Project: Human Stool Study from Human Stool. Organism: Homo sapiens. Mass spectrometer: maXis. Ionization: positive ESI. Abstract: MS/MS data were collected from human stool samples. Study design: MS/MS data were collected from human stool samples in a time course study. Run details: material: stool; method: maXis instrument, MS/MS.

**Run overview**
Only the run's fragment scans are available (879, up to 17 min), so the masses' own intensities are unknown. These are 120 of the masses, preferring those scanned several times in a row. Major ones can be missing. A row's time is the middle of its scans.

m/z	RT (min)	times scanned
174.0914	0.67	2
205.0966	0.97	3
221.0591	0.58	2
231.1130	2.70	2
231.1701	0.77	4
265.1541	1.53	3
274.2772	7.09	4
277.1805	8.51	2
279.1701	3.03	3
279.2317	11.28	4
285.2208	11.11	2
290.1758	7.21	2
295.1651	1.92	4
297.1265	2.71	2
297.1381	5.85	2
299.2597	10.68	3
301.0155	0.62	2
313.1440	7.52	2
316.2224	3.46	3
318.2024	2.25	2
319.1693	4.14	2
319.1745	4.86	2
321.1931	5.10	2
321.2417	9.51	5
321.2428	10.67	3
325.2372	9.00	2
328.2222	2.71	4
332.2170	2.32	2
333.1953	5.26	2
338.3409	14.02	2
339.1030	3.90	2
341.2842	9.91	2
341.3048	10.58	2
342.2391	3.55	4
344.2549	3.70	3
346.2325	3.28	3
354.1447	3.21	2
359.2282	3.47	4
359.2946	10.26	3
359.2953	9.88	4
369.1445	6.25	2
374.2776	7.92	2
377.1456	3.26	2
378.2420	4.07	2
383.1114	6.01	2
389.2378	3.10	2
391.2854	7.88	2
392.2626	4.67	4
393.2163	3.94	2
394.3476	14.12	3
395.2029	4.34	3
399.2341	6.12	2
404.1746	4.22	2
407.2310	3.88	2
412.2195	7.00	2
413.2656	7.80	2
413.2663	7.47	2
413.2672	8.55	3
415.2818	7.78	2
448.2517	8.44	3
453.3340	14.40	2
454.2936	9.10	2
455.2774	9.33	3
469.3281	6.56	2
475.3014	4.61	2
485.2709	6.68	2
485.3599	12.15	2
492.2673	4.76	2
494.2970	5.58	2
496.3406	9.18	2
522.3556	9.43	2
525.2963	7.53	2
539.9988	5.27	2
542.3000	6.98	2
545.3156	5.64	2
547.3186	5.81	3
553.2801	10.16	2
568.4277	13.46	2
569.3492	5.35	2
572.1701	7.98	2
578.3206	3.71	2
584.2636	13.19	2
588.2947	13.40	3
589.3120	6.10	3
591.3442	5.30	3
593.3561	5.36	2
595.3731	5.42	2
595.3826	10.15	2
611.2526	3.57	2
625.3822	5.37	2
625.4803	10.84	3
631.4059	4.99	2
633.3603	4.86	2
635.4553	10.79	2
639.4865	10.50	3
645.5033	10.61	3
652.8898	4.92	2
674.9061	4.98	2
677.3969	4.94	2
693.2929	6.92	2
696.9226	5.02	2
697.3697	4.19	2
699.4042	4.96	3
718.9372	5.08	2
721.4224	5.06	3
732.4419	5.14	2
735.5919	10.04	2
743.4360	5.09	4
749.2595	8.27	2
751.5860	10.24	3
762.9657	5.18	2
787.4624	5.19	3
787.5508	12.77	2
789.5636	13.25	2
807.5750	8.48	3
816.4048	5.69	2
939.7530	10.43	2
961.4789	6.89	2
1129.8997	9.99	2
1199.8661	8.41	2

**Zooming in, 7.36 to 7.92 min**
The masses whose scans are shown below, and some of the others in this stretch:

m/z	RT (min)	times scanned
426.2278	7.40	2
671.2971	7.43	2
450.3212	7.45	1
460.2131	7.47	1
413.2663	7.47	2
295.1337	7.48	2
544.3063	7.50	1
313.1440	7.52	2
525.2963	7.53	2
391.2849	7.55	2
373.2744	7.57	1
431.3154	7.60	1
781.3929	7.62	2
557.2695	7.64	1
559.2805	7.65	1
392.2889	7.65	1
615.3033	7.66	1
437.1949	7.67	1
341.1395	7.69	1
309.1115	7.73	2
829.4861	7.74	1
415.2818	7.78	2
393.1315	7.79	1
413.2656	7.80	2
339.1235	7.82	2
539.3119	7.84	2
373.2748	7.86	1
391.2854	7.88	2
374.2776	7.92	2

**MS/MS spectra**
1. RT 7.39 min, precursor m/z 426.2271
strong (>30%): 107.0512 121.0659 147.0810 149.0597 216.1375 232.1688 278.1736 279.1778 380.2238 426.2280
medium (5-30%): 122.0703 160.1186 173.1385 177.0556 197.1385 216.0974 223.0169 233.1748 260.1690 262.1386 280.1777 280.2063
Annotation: The ion is C25H32NO5+.
Assigned peaks:
  426.2280: precursor
  380.2238: C24H30NO3+ loss of CH2O2
  280.2063: C20H26N+ loss of C5H6O5
  232.1688: C15H22NO+ loss of C10H10O4
  216.1375: C14H18NO+
  177.0556: C10H9O3+
  149.0597: C9H9O2+
  147.0810: C10H11O+
  121.0659: C8H9O+

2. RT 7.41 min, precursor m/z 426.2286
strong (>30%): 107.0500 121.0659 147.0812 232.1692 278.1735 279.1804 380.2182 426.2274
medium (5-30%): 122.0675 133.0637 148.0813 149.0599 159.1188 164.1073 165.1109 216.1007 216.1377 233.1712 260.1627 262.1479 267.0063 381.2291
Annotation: C25H32NO5+; most likely C25H31NO5 as [M+H]+. No structure assigned.
Assigned peaks:
  426.2274: precursor
  381.2291: C24H31NO3+•
  232.1692: C15H22NO+ loss of C10H10O4
  216.1377: C14H18NO+
  164.1073: C10H14NO+
  149.0599: C9H9O2+
  147.0812: C10H11O+
  121.0659: C8H9O+
  107.0500: C7H7O+

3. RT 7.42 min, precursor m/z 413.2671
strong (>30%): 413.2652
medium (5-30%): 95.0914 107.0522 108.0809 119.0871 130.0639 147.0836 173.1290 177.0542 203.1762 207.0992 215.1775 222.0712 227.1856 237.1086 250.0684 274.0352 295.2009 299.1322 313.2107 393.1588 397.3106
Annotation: Tentative composition C24H38NaO4+. This scan alone may not settle the call. Some main peaks are unassigned, so the spectrum may be mixed.

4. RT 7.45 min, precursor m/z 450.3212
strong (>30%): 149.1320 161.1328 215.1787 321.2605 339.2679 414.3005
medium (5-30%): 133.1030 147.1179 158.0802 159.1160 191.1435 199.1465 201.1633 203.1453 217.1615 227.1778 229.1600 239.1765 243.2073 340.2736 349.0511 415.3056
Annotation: Level 3: C26H43NO5 | [M+H]+ | glycodeoxycholic acid or isomer | CC(CCC(=O)NCC(=O)O)C1CCC2C3CCC4CC(O)CCC4(C)C3CC(O)C12C.
Assigned peaks:
  414.3005: C26H40NO3+ loss of 2 H2O
  339.2679: C24H35O+
  321.2605: C24H33+
  229.1600: C16H21O+
  215.1787: C16H23+
  201.1633: C15H21+
  161.1328: C12H17+
  149.1320: C11H17+
  147.1179: C11H15+

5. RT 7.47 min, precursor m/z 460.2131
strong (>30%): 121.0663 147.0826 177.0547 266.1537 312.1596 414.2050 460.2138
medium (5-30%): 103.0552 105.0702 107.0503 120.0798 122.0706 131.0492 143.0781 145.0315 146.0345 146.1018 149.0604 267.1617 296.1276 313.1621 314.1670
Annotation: Tentative composition C28H30NO5+.
Assigned peaks:
  460.2138: precursor
  414.2050: C27H28NO3+ loss of CH2O2
  312.1596: C19H22NO3+ loss of C9H8O2
  296.1276: C18H18NO3+ loss of C10H12O2
  266.1537: C18H20NO+ loss of C10H10O4
  177.0547: C10H9O3+
  149.0604: C9H9O2+
  131.0492: C9H7O+
  121.0663: C8H9O+
  107.0503: C7H7O+
  105.0702: C8H9+
  103.0552: C8H7+

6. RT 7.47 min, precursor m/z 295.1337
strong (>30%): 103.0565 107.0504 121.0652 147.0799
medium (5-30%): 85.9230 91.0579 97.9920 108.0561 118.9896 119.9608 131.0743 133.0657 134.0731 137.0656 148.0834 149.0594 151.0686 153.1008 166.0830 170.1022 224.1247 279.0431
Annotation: C19H19O3+; most likely C19H18O3 as [M+H]+. No structure assigned. Some main peaks are unassigned, so the spectrum may be mixed.

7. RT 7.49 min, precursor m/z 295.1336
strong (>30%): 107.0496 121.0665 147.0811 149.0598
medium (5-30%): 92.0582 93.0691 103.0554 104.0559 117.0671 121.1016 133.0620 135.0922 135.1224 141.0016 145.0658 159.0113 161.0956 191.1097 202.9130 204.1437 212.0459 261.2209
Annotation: Tentative composition C19H19O3+. Some main peaks are unassigned, so the spectrum may be mixed.

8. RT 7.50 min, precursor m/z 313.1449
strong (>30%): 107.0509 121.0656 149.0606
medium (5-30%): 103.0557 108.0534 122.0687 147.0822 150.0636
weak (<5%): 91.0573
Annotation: Tentative composition C19H21O4+. Another ion of the same compound would help confirm this.
Assigned peaks:
  149.0606: C9H9O2+ loss of C10H12O2
  121.0656: C8H9O+ loss of C11H12O3

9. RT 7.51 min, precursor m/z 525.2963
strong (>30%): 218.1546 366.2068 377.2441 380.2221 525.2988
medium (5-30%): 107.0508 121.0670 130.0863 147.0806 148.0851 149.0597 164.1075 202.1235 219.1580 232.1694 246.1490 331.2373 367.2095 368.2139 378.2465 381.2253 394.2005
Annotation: C30H41N2O6+; most likely C30H40N2O6 as [M+H]+. No structure assigned.
Assigned peaks:
  525.2988: precursor
  394.2005: C24H28NO4+ loss of C6H13NO2
  380.2221: C24H30NO3+ loss of C6H11NO3
  377.2441: C21H33N2O4+ loss of C9H8O2
  366.2068: C23H28NO3+ loss of C7H13NO3
  331.2373: C20H31N2O2+ loss of C10H10O4
  246.1490: C15H20NO2+
  232.1694: C15H22NO+
  218.1546: C14H20NO+
  202.1235: C13H16NO+
  164.1075: C10H14NO+
  149.0597: C9H9O2+
  147.0806: C10H11O+
  130.0863: C6H12NO2+

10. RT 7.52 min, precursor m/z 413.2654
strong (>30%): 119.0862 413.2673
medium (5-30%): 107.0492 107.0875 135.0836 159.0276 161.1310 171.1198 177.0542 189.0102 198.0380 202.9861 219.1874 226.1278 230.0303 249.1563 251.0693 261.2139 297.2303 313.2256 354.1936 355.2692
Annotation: Tentative composition C24H38NaO4+. This scan alone may not settle the call.

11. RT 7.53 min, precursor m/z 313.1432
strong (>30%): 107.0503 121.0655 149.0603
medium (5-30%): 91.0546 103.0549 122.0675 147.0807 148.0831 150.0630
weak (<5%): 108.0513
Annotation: C19H21O4+; most likely C19H20O4 as [M+H]+. No structure assigned. Likely class: Diarylheptanoids.
Assigned peaks:
  149.0603: C9H9O2+ loss of C10H12O2
  147.0807: C10H11O+ loss of C9H10O3
  121.0655: C8H9O+ loss of C11H12O3
  107.0503: C7H7O+
  103.0549: C8H7+
  91.0546: C7H7+
Chance of each structure for C19H20O4 [M+H]+:
  O=C(CCc1cccc(O)c1)CC(=O)CCc1cccc(O)c1 (in silico) 0.16
  not listed 0.84

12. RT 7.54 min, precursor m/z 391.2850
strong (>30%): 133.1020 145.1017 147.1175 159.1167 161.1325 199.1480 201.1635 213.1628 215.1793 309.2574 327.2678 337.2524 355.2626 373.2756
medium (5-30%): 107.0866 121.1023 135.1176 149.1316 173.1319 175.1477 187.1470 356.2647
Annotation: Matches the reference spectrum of 12-Ketolithocholic acid. Formula C24H38O4, ion [M+H]+, structure CC(CCC(=O)O)C1CCC2C3CCC4CC(O)CCC4(C)C3CC(=O)C12C.
Assigned peaks:
  373.2756: C24H37O3+ loss of H2O
  355.2626: C24H35O2+ loss of 2 H2O
  337.2524: C24H33O+ loss of 3 H2O
  327.2678: C23H35O+ loss of CH2O2 + H2O
  309.2574: C23H33+
  215.1793: C16H23+ loss of C8H16O4
  201.1635: C15H21+ loss of C9H18O4
  199.1480: C15H19+ loss of C9H20O4
  175.1477: C13H19+
  173.1319: C13H17+
  161.1325: C12H17+
  159.1167: C12H15+
  147.1175: C11H15+
  145.1017: C11H13+
  135.1176: C10H15+
  133.1020: C10H13+
  121.1023: C9H13+
  107.0866: C8H11+

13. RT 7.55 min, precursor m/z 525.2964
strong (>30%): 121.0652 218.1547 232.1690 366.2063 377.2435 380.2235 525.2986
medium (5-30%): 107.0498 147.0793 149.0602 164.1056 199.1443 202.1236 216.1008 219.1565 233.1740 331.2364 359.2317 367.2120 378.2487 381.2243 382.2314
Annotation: C30H41N2O6+; most likely C30H40N2O6 as [M+H]+. No structure assigned.
Assigned peaks:
  525.2986: precursor
  380.2235: C24H30NO3+ loss of C6H11NO3
  377.2435: C21H33N2O4+ loss of C9H8O2
  366.2063: C23H28NO3+ loss of C7H13NO3
  232.1690: C15H22NO+
  218.1547: C14H20NO+
  202.1236: C13H16NO+
  199.1443: C10H19N2O2+
  149.0602: C9H9O2+
  121.0652: C8H9O+
  107.0498: C7H7O+

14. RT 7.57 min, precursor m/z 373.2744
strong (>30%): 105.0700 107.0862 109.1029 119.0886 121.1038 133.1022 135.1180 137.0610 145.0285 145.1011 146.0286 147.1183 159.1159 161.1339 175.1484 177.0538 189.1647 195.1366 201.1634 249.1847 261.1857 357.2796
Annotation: Appears at about the same time as scan 12, and together they fit one molecule, C24H38O4, as [M+H]+ there and [M+H-H2O]+ here. The ion is then C24H37O3+.
Assigned peaks:
  261.1857: C17H25O2+ loss of C7H12O
  249.1847: C16H25O2+ loss of C8H12O
  201.1634: C15H21+ loss of C9H16O3
  189.1647: C14H21+ loss of C10H16O3
  175.1484: C13H19+ loss of C11H18O3
  161.1339: C12H17+
  147.1183: C11H15+
  145.1011: C11H13+
  145.0285: C9H5O2+
  137.0610: C8H9O2+
  135.1180: C10H15+
  133.1022: C10H13+
  107.0862: C8H11+
  105.0700: C8H9+

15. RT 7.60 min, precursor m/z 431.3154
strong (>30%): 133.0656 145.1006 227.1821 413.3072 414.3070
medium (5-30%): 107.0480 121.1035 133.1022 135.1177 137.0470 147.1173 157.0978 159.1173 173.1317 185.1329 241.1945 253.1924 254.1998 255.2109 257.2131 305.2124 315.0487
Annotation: Tentatively CC(CCCC(CO)C(=O)O)C1CCC2C3C(O)CC4CC(O)CCC4(C)C3CC(O)C12C or a related isomer (C27H46O6, [M+H-2H2O]+).
Assigned peaks:
  413.3072: C27H41O3+ loss of H2O
  305.2124: C19H29O3+ loss of C8H14O
  257.2131: C15H29O3+ loss of C12H14O
  255.2109: C19H27+ loss of C8H16O4
  241.1945: C18H25+ loss of C9H18O4
  185.1329: C14H17+
  173.1317: C13H17+
  159.1173: C12H15+
  147.1173: C11H15+
  145.1006: C11H13+
  135.1177: C10H15+
  133.1022: C10H13+
  133.0656: C9H9O+
Chance of each structure for C27H46O6 [M+H-2H2O]+:
  CC(CCCC(CO)C(=O)O)C1CCC2C3C(O)CC4CC(O)CCC4(C)C3CC(O)C12C 0.07
  CC(CCCC(C)(O)C(=O)O)C1CCC2C3C(O)CC4CC(O)CCC4(C)C3CC(O)C12C 0.04
  CC(CCC(O)C(C)C(=O)O)C1CCC2C3C(O)CC4CC(O)CCC4(C)C3CC(O)C12C 0.03
  not listed 0.86

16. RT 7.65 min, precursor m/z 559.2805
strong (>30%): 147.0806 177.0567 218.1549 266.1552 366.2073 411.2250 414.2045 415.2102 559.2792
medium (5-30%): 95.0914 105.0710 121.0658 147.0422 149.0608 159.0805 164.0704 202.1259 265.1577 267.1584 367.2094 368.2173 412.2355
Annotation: By mass alone: 121.0658 C8H9O+, 105.0710 C8H9+.

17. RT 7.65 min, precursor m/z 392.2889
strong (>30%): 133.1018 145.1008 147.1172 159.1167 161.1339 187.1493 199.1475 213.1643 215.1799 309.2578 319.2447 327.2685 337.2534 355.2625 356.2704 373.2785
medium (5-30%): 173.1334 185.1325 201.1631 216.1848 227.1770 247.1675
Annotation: Tentatively 12-Ketolithocholic acid, CC(CCC(=O)O)C1CCC2C3CCC4CC(O)CCC4(C)C3CC(=O)C12C or a related isomer (C24H38O4, [M+H]+). What was isolated is the M+1 isotope of that ion.

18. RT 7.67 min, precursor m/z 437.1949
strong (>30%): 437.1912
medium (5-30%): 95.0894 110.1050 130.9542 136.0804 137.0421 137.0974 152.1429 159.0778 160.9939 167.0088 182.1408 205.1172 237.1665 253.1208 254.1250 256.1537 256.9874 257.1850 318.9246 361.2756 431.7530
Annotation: Tentative composition C24H30NaO6+. This scan alone may not settle the call. Some main peaks are unassigned, so the spectrum may be mixed.

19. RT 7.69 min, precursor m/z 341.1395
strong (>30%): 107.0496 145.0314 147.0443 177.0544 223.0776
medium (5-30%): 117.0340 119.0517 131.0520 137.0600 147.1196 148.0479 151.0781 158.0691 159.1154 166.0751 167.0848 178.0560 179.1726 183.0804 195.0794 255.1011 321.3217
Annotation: C20H21O5+; most likely C20H20O5 as [M+H]+. No structure assigned.
Assigned peaks:
  255.1011: C16H15O3+ loss of C4H6O2
  223.0776: C15H11O2+ loss of C5H10O3
  183.0804: C13H11O+ loss of C7H10O4
  177.0544: C10H9O3+ loss of C10H12O2
  167.0848: C13H11+ loss of C7H10O5
  147.0443: C9H7O2+ loss of C11H14O3
  137.0600: C8H9O2+
  117.0340: C8H5O+
  107.0496: C7H7O+
Chance of each structure for C20H20O5 [M+H]+:
  COc1cc(C=CC(=O)CC(=O)CCc2ccc(O)cc2)ccc1O 0.23
  COc1cc(O)ccc1C=CC(=O)CC(=O)CCc1ccc(O)cc1 0.04
  C=CCc1ccc(OC(=O)C=Cc2ccc(O)c(OC)c2)c(OC)c1 0.03
  not listed 0.70

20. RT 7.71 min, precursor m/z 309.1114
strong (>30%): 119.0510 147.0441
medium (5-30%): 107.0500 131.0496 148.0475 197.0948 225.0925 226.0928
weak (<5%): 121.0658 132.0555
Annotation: Likely Bisdemethoxycurcumin, O=C(C=Cc1ccc(O)cc1)CC(=O)C=Cc1ccc(O)cc1 (C19H16O4, [M+H]+). This scan alone may not settle the call.
Assigned peaks:
  225.0925: C15H13O2+ loss of C4H4O2
  147.0441: C9H7O2+ coumaroyl acylium
  131.0496: C9H7O+ loss of C10H10O3
  121.0658: C8H9O+ (piece *C=Cc1ccc(O)cc1)
  107.0500: C7H7O+
Chance of each structure for C19H16O4 [M+H]+:
  Bisdemethoxycurcumin, O=C(C=Cc1ccc(O)cc1)CC(=O)C=Cc1ccc(O)cc1 0.82
  not listed 0.18

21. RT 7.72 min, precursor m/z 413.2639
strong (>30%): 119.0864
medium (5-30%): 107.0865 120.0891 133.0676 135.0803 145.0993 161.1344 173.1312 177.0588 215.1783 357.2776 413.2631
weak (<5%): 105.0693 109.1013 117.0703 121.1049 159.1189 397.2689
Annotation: Tentative composition C24H38NaO4+. This scan alone may not settle the call.
Assigned peaks:
  413.2631: precursor
  135.0803: C9H11O+
  119.0864: C9H11+
  117.0703: C9H9+
  109.1013: C8H13+
  107.0865: C8H11+
  105.0693: C8H9+

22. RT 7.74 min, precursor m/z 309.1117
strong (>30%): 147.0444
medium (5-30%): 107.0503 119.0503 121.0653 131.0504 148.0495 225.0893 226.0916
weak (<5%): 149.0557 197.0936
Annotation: By mass alone: 107.0503 C7H7O+. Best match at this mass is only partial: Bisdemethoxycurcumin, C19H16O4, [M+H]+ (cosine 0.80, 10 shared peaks).

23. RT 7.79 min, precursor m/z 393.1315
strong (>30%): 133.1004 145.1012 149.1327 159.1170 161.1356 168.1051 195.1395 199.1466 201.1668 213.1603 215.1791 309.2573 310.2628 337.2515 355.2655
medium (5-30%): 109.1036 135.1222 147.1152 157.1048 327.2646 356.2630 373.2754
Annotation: By mass alone: 159.1170 C12H15+, 149.1327 C11H17+, 145.1012 C11H13+.

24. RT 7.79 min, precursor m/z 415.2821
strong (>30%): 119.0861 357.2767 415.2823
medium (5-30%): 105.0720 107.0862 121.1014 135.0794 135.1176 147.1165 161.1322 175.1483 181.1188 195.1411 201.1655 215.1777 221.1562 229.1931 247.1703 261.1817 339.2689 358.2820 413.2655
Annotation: Tentatively Deoxycholic acid, CC(CCC(=O)O)C1CCC2C3CCC4CC(O)CCC4(C)C3CC(O)C12C or a related isomer (C24H40O4, [M+Na]+). Likely class: Steroids and steroid derivatives.
Assigned peaks:
  415.2823: precursor
  357.2767: C22H38NaO2+ loss of C2H2O2
  261.1817: C15H26NaO2+ loss of C9H14O2
  247.1703: C16H23O2+ loss of C8H17NaO2
  201.1655: C15H21+
  175.1483: C13H19+
  161.1322: C12H17+
  147.1165: C11H15+
  135.1176: C10H15+
  135.0794: C7H12NaO+
  121.1014: C9H13+
  119.0861: C9H11+
  107.0862: C8H11+
Chance of each structure for C24H40O4 [M+Na]+:
  Deoxycholic acid, CC(CCC(=O)O)C1CCC2C3CCC4CC(O)CCC4(C)C3CC(O)C12C 0.26
  1beta,3alpha-Dihydroxy-5beta-cholan-24-oic Acid, CC(CCC(=O)O)C1CCC2C3CCC4CC(O)CC(O)C4(C)C3CCC12C 0.10
  CC(CCC(=O)O)C1CCC2C3CCC4CC(O)CCC4(C)C3C(O)CC12C 0.08
  3beta,4beta-Dihydroxy-5beta-cholan-24-oic acid, CC(CCC(=O)O)C1CCC2C3CCC4C(O)C(O)CCC4(C)C3CCC12C 0.07
  ChenoDeoxyCholic acid, CC(CCC(=O)O)C1CCC2C3C(O)CC4CC(O)CCC4(C)C3CCC12C 0.07
  not listed 0.42

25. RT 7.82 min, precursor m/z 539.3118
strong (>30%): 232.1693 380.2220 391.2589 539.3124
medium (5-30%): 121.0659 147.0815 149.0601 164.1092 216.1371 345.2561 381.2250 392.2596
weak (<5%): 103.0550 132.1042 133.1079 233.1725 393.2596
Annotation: C31H43N2O6+; most likely C31H42N2O6 as [M+H]+. No structure assigned. Likely class: Carboxylic acids and derivatives.
Assigned peaks:
  539.3124: precursor
  393.2596: C30H33+
  391.2589: C22H35N2O4+ loss of C9H8O2
  380.2220: C24H30NO3+ loss of C7H13NO3
  232.1693: C15H22NO+
  149.0601: C9H9O2+
  147.0815: C10H11O+
  121.0659: C8H9O+
  103.0550: C8H7+

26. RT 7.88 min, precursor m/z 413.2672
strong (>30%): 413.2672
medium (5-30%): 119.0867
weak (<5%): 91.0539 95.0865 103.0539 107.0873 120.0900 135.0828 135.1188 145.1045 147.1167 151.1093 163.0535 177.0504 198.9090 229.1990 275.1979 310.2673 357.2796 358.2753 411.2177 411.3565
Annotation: C24H38NaO4+; most likely C24H38O4 as [M+Na]+. No structure assigned. This scan alone may not settle the call.
Assigned peaks:
  413.2672: precursor
  310.2673: C23H34+•
  275.1979: C16H28NaO2+ loss of C8H10O2
  151.1093: C8H16NaO+
  147.1167: C11H15+
  119.0867: C9H11+
  103.0539: C8H7+
  95.0865: C7H11+
  91.0539: C7H7+
Chance of each structure for C24H38O4 [M+Na]+:
  Apocholic acid, CC(CCC(=O)O)C1CCC2=C3CCC4CC(O)CCC4(C)C3CC(O)C21C 0.23
  3alpha,12beta-Dihydroxy-5beta-chol-6-en-24-oic Acid, CC(CCC(=O)O)C1CCC2C3C=CC4CC(O)CCC4(C)C3CC(O)C12C 0.08
  3beta,19-Dihydroxychol-5-en-24-oic Acid, CC(CCC(=O)O)C1CCC2C3CC=C4CC(O)CCC4(CO)C3CCC12C 0.05
  not listed 0.64

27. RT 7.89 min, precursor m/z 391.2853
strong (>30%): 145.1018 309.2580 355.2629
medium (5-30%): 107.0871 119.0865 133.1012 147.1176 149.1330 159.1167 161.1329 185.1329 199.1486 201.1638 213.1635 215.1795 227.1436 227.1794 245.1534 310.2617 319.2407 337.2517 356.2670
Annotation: Comes out with scan 26, and the two masses fit one molecule, C24H38O4, as [M+Na]+ there and [M+H]+ here. [M+H]+, C24H38O4, CC(CCC(=O)O)C1CCC2C3CCC4CC(O)CCC4(C)C3CC(=O)C12C, 12-Ketolithocholic acid [level 2] Stereochemistry is not determined.
Assigned peaks:
  355.2629: C24H35O2+ loss of 2 H2O
  337.2517: C24H33O+ loss of 3 H2O
  319.2407: C24H31+
  309.2580: C23H33+
  245.1534: C16H21O2+ loss of C8H18O2
  227.1794: C17H23+ loss of C7H16O4
  215.1795: C16H23+ loss of C8H16O4
  213.1635: C16H21+ loss of C8H18O4
  201.1638: C15H21+ loss of C9H18O4
  199.1486: C15H19+ loss of C9H20O4
  185.1329: C14H17+
  161.1329: C12H17+
  159.1167: C12H15+
  149.1330: C11H17+
  147.1176: C11H15+
  145.1018: C11H13+
  133.1012: C10H13+
  119.0865: C9H11+

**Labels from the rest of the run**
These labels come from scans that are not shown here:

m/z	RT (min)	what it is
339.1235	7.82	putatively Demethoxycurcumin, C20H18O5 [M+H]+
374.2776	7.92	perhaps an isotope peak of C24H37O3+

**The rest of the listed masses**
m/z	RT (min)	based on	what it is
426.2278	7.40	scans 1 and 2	probably C25H31NO5 [M+H]+
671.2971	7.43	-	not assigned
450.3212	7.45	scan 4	tentatively glycodeoxycholic acid or an isomer, C26H43NO5 [M+H]+
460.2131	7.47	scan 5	tentatively C28H30NO5+
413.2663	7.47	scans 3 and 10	tentatively C24H38NaO4+ (the spectrum may be mixed)
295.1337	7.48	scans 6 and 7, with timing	probably [M+H-H2O]+ of the molecule that gives 313.1440 (C19H20O4)
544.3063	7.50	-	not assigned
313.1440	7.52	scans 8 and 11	probably C19H20O4 [M+H]+
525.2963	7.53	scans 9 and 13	probably C30H40N2O6 [M+H]+
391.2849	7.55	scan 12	putatively 12-Ketolithocholic acid, C24H38O4 [M+H]+
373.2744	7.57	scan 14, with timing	probably [M+H-H2O]+ of the molecule that gives 391.2849 (putatively 12-Ketolithocholic acid)
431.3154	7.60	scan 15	tentatively CC(CCCC(CO)C(=O)O)C1CCC2C3C(O)CC4CC(O)CCC4(C)C3CC(O)C12C or an isomer, C27H46O6 [M+H-2H2O]+
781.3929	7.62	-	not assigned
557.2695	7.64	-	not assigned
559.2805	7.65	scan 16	not assigned
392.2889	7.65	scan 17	perhaps an isotope peak of C24H39O4+
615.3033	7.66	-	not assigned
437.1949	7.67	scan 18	tentatively C24H30NaO6+ (the spectrum may be mixed)
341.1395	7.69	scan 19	probably C20H20O5 [M+H]+
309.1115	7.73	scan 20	likely Bisdemethoxycurcumin, C19H16O4 [M+H]+
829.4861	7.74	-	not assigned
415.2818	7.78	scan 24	tentatively Deoxycholic acid or an isomer, C24H40O4 [M+Na]+
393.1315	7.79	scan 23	not assigned
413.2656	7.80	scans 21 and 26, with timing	probably [M+Na]+ of the molecule that gives 391.2854 (putatively 12-Ketolithocholic acid)
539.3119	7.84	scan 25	probably C31H42N2O6 [M+H]+
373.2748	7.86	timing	probably [M+H-H2O]+ of the molecule that gives 391.2854 (putatively 12-Ketolithocholic acid)
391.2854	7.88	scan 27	putatively 12-Ketolithocholic acid, C24H38O4 [M+H]+

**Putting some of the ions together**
- At 7.52 min, 2 masses probably come from one molecule, C19H20O4: 313.1440 [M+H]+ and 295.1337 [M+H-H2O]+.
- At 7.55 min, 2 masses probably come from one molecule, putatively 12-Ketolithocholic acid (C24H38O4): 391.2849 [M+H]+ and 373.2744 [M+H-H2O]+.
- At 7.88 min, 3 masses probably come from one molecule, putatively 12-Ketolithocholic acid (C24H38O4): 391.2854 [M+H]+, 413.2656 [M+Na]+ and 373.2748 [M+H-H2O]+.